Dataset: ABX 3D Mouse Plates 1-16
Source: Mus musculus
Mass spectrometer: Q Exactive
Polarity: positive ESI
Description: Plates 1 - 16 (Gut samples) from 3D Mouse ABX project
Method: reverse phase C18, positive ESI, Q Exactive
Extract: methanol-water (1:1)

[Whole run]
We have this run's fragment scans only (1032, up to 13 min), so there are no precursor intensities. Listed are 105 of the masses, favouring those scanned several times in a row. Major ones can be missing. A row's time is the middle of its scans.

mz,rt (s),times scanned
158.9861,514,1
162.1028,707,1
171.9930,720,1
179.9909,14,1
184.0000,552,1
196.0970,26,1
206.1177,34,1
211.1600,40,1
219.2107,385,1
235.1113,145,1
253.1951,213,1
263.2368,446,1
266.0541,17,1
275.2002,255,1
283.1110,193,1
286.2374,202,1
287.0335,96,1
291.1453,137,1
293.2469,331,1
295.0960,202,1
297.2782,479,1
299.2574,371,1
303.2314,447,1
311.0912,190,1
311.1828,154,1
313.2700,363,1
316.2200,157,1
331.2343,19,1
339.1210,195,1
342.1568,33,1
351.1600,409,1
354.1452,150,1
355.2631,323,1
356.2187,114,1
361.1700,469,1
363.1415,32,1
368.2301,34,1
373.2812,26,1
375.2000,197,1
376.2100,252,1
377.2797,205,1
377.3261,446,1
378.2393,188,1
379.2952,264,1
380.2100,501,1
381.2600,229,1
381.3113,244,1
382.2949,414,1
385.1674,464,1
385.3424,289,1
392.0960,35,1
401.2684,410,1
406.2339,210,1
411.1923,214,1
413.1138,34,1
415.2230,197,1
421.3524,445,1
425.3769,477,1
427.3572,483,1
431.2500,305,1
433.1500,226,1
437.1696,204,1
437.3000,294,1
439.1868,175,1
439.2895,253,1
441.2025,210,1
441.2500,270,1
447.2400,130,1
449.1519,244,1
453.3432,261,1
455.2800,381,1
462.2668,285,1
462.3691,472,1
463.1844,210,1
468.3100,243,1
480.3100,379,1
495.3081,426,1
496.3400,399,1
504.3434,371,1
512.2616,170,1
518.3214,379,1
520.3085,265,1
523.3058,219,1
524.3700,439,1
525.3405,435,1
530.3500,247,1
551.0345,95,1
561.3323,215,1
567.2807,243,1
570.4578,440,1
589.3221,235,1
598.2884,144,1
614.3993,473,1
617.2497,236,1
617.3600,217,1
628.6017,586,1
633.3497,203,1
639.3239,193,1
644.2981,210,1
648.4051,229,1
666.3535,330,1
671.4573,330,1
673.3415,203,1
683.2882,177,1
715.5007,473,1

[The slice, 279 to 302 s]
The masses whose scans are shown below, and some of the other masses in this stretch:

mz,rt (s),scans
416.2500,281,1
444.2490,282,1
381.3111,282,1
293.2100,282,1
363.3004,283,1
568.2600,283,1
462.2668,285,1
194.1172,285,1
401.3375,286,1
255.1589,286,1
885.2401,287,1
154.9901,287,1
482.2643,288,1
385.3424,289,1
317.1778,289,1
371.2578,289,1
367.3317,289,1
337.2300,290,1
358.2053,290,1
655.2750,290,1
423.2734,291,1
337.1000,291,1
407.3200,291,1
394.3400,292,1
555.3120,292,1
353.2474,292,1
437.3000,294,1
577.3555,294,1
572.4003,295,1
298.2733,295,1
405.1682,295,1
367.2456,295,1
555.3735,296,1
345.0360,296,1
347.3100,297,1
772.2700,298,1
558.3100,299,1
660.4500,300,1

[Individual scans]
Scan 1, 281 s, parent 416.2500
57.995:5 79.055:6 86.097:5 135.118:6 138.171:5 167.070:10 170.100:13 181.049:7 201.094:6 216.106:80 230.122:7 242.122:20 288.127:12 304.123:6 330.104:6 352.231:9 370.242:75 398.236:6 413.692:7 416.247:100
Low-mass fragments fit 135.118 C10H15+, 86.097 C5H12N+, 79.055 C6H7+.

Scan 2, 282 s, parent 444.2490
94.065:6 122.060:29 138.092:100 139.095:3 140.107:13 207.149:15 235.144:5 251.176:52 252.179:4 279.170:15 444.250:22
Tentative composition C24H34N3O5+. Another ion of the same compound would help confirm this.
Peak formulas, by exact mass: 94.065 = C6H8N+; 122.060 = C7H8NO+; 138.092 = C8H12NO+; 140.107 = C8H14NO+; 207.149 = C12H19N2O+; 235.144 = C13H19N2O2+; 251.176 = C14H23N2O2+; 279.170 = C15H23N2O3+; 444.250 = precursor

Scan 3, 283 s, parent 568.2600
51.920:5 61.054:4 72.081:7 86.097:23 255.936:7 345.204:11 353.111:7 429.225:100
Low-mass fragments fit 86.097 C5H12N+, 72.081 C4H10N+.

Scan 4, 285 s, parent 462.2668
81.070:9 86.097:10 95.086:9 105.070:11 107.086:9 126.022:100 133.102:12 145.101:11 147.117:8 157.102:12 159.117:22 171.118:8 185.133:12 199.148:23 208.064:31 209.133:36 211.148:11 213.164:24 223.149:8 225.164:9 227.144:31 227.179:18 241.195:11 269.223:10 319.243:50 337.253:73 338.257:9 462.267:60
Tentative composition C26H40NO4S+.
Peak formulas, by exact mass: 81.070 = C6H9+; 86.097 = C5H12N+; 95.086 = C7H11+; 105.070 = C8H9+; 107.086 = C8H11+; 126.022 = C2H8NO3S+; 133.102 = C10H13+; 145.101 = C11H13+; 147.117 = C11H15+; 157.102 = C12H13+; 159.117 = C12H15+; 171.118 = C13H15+; 185.133 = C14H17+; 199.148 = C15H19+; 208.064 = C7H14NO4S+; 209.133 = C16H17+; 211.148 = C16H19+; 213.164 = C16H21+; 223.149 = C17H19+; 225.164 = C17H21+; 227.144 = C16H19O+; 227.179 = C17H23+; 241.195 = C18H25+; 319.243 = C24H31+; 337.253 = C24H33O+; 462.267 = precursor

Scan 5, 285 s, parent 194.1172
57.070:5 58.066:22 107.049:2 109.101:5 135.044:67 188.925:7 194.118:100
[M]+ of C11H16NO2; best candidate, uncertain: (4-carboxyphenyl)methyl-trimethylazanium, C[N+](C)(C)Cc1ccc(C(=O)O)cc1.
Peak formulas, by exact mass: 57.070 = C4H9+; 58.066 = C3H8N+; 109.101 = C8H13+; 135.044 = C8H7O2+; 194.118 = precursor
Possible structures for C11H16NO2 [M]+ (probability): (4-carboxyphenyl)methyl-trimethylazanium, C[N+](C)(C)Cc1ccc(C(=O)O)cc1: 55%; (3-carboxyphenyl)methyl-trimethylazanium, C[N+](C)(C)Cc1cccc(C(=O)O)c1: 6%; something else: 39%

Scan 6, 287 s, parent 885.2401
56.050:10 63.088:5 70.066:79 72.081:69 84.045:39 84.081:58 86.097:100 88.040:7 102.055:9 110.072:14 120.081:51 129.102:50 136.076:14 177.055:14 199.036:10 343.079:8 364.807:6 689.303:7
Low-mass fragments fit 129.102 C6H13N2O+, 120.081 C8H10N+, 102.055 C4H8NO2+, 88.040 C3H6NO2+, 86.097 C5H12N+, 84.081 C5H10N+, 84.045 C4H6NO+, 72.081 C4H10N+, 70.066 C4H8N+, 56.050 C3H6N+.

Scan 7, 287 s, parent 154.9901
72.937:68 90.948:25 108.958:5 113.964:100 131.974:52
Reads as inorganic or metal-containing ion.

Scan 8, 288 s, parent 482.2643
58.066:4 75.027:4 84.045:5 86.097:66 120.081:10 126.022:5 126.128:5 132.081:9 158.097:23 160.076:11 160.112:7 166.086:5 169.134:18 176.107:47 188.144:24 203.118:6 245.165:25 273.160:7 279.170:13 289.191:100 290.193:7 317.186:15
Ranked ion formulas (unconfirmed): C27H36N3O5+, score 0.22. Low-mass fragments fit 169.134 C9H17N2O+, 160.112 C11H14N+, 158.097 C11H12N+, 132.081 C9H10N+, 126.128 C8H16N+, 120.081 C8H10N+, 86.097 C5H12N+, 84.045 C4H6NO+.

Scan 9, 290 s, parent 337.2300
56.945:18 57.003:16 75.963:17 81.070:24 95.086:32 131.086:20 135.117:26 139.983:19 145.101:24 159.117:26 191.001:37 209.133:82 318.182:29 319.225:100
Low-mass fragments fit 159.117 C12H15+, 145.101 C11H13+, 135.117 C10H15+, 131.086 C10H11+, 95.086 C7H11+, 81.070 C6H9+.

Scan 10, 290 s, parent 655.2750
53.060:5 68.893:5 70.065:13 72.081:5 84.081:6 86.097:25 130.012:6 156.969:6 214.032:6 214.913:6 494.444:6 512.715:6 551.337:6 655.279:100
Tentative composition C36H39N4O8+. This scan alone may not settle the call.
Peak formulas, by exact mass: 70.065 = C4H8N+; 72.081 = C4H10N+; 84.081 = C5H10N+; 86.097 = C5H12N+; 214.032 = C3H8N3O8+; 655.279 = precursor

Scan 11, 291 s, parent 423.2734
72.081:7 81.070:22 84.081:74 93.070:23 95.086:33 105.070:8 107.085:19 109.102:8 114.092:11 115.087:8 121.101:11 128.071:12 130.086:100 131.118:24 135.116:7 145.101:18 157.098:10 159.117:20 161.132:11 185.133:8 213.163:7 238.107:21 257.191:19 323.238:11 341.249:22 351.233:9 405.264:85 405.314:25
Ranked ion formulas (unconfirmed): C25H35N4O2+, score 0.10. Neutral losses: H2O to 405.264. Low-mass fragments fit 161.132 C12H17+, 159.117 C12H15+, 145.101 C11H13+, 135.116 C10H15+, 130.086 C6H12NO2+, 128.071 C6H10NO2+, 121.101 C9H13+, 115.087 C5H11N2O+, 114.092 C6H12NO+, 109.102 C8H13+, 107.085 C8H11+, 105.070 C8H9+, 95.086 C7H11+, 93.070 C7H9+, 84.081 C5H10N+, 81.070 C6H9+, 72.081 C4H10N+.

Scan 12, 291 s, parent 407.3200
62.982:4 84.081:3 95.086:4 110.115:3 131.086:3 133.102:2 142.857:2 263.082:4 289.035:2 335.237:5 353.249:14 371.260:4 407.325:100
Low-mass fragments fit 133.102 C10H13+, 131.086 C10H11+, 95.086 C7H11+, 84.081 C5H10N+.

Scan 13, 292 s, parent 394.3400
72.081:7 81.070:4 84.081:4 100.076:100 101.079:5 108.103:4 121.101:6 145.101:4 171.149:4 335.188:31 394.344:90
Low-mass fragments fit 121.101 C9H13+, 100.076 C5H10NO+, 72.081 C4H10N+.

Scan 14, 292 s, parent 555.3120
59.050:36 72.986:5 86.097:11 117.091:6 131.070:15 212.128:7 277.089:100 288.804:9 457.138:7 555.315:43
Low-mass fragments fit 86.097 C5H12N+, 59.050 C3H7O+.

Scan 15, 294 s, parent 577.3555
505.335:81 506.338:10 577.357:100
[M+Na]+ of C27H54O11; best candidate, uncertain: CCCCCCCCOCCOCCOCCOCCOCCOCCOCCOCCOCCC(=O)O.
Peak formulas, by exact mass: 505.335 = C24H50NaO9+; 577.357 = precursor
Possible structures for C27H54O11 [M+Na]+ (probability): CCCCCCCCOCCOCCOCCOCCOCCOCCOCCOCCOCCC(=O)O: 50%; something else: 50%

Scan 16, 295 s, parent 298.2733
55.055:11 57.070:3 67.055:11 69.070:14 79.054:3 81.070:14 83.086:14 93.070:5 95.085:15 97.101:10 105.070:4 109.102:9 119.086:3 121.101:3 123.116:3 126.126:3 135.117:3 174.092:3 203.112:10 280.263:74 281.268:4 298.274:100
Composition C18H36NO2+; not identified further.
Peak formulas, by exact mass: 55.055 = C4H7+; 67.055 = C5H7+; 69.070 = C5H9+; 81.070 = C6H9+; 83.086 = C6H11+; 93.070 = C7H9+; 95.085 = C7H11+; 97.101 = C7H13+; 105.070 = C8H9+; 109.102 = C8H13+; 119.086 = C9H11+; 135.117 = C10H15+; 280.263 = C18H34NO+; 298.274 = precursor

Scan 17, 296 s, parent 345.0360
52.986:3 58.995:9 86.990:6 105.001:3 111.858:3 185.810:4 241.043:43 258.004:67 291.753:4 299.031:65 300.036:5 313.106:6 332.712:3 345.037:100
Ion C16H13N2O3S2+, likely [M+H]+ of C16H12N2O3S2; structure open.
Peak formulas, by exact mass: 58.995 = C2H3S+; 86.990 = C3H3OS+; 105.001 = C3H5O2S+; 241.043 = C13H9N2OS+; 258.004 = C13H8NOS2+; 299.031 = C15H11N2OS2+; 345.037 = precursor
Possible structures for C16H12N2O3S2 [M+H]+ (probability): O=C(O)C1CSC(C2=NC3=CC(C=c4cc(O)ccc4=C3)S2)=N1: 12%; COc1ccc2c(ccc3nc(C4=NC(C(=O)O)CS4)sc32)c1 (in silico): 10%; O=C(O)C1CSC(c2cc(O)c3c(c2)Sc2ccccc2N3)=N1 (in silico): 3%; something else: 75%

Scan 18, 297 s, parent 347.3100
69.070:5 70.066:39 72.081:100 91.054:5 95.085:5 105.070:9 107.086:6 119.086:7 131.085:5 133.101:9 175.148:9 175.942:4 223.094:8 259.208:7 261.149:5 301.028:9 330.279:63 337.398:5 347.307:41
Low-mass fragments fit 133.101 C10H13+, 119.086 C9H11+, 107.086 C8H11+, 105.070 C8H9+, 95.085 C7H11+, 91.054 C7H7+, 72.081 C4H10N+, 70.066 C4H8N+.

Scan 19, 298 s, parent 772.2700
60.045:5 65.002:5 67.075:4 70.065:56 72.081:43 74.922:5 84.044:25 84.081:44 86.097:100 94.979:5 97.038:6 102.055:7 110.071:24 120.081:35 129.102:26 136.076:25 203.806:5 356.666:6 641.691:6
Low-mass fragments fit 136.076 C8H10NO+, 120.081 C8H10N+, 110.071 C5H8N3+, 102.055 C4H8NO2+, 86.097 C5H12N+, 84.081 C5H10N+, 84.044 C4H6NO+, 72.081 C4H10N+, 70.065 C4H8N+, 60.045 C2H6NO+.

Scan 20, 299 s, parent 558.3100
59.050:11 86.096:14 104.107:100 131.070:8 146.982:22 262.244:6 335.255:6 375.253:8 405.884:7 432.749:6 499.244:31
Low-mass fragments fit 104.107 C5H14NO+, 86.096 C5H12N+, 59.050 C3H7O+.

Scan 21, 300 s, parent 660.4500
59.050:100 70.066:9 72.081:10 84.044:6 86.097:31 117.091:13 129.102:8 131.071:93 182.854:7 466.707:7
Ranked ion formulas (unconfirmed): C38H62NO8+, score 0.14. Low-mass fragments fit 131.071 C6H11O3+, 86.097 C5H12N+, 84.044 C4H6NO+, 72.081 C4H10N+, 70.066 C4H8N+, 59.050 C3H7O+.

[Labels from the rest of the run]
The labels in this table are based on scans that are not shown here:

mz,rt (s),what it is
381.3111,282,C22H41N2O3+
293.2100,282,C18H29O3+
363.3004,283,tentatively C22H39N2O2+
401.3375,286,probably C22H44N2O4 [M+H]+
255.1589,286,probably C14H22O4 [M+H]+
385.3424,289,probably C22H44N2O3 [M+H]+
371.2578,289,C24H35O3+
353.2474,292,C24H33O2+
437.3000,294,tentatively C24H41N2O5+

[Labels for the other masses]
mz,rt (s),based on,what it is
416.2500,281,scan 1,unlabelled
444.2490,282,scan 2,tentatively C24H34N3O5+
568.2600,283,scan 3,unlabelled
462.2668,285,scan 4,tentatively C26H40NO4S+
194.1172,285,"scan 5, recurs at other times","tentatively (4-carboxyphenyl)methyl-trimethylazanium, C11H16NO2 [M]+, usually a lab contaminant (perhaps background, or a peak's tail)"
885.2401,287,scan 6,unlabelled
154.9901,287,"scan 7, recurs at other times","probably an inorganic or metal-containing ion (perhaps background, or a peak's tail)"
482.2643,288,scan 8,unlabelled
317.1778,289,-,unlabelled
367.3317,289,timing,probably [M+H-H2O]+ of the molecule that gives 385.3424 (C22H44N2O3)
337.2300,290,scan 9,unlabelled
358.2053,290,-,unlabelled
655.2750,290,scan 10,tentatively C36H39N4O8+
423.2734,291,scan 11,unlabelled
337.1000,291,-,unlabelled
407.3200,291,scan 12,unlabelled
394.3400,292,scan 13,unlabelled
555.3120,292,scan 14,unlabelled
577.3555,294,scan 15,"tentatively CCCCCCCCOCCOCCOCCOCCOCCOCCOCCOCCOCCC(=O)O, C27H54O11 [M+Na]+, usually a lab contaminant"
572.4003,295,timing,"probably [M+NH4]+ of the molecule that gives 577.3555 (tentatively CCCCCCCCOCCOCCOCCOCCOCCOCCOCCOCCOCCC(=O)O), usually a lab contaminant"
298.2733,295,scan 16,C18H36NO2+
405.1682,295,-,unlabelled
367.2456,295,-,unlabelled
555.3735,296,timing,"probably [M+H]+ of the molecule that gives 577.3555 (tentatively CCCCCCCCOCCOCCOCCOCCOCCOCCOCCOCCOCCC(=O)O), usually a lab contaminant"
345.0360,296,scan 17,probably C16H12N2O3S2 [M+H]+
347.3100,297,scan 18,unlabelled
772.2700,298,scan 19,unlabelled
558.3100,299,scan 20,unlabelled
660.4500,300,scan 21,unlabelled

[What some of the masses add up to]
- At 289 s, 2 masses probably come from one molecule, C22H44N2O3: 385.3424 [M+H]+ and 367.3317 [M+H-H2O]+.
- At 294 s, 3 masses probably come from one molecule, tentatively CCCCCCCCOCCOCCOCCOCCOCCOCCOCCOCCOCCC(=O)O (C27H54O11), usually a lab contaminant: 577.3555 [M+Na]+, 555.3735 [M+H]+ and 572.4003 [M+NH4]+.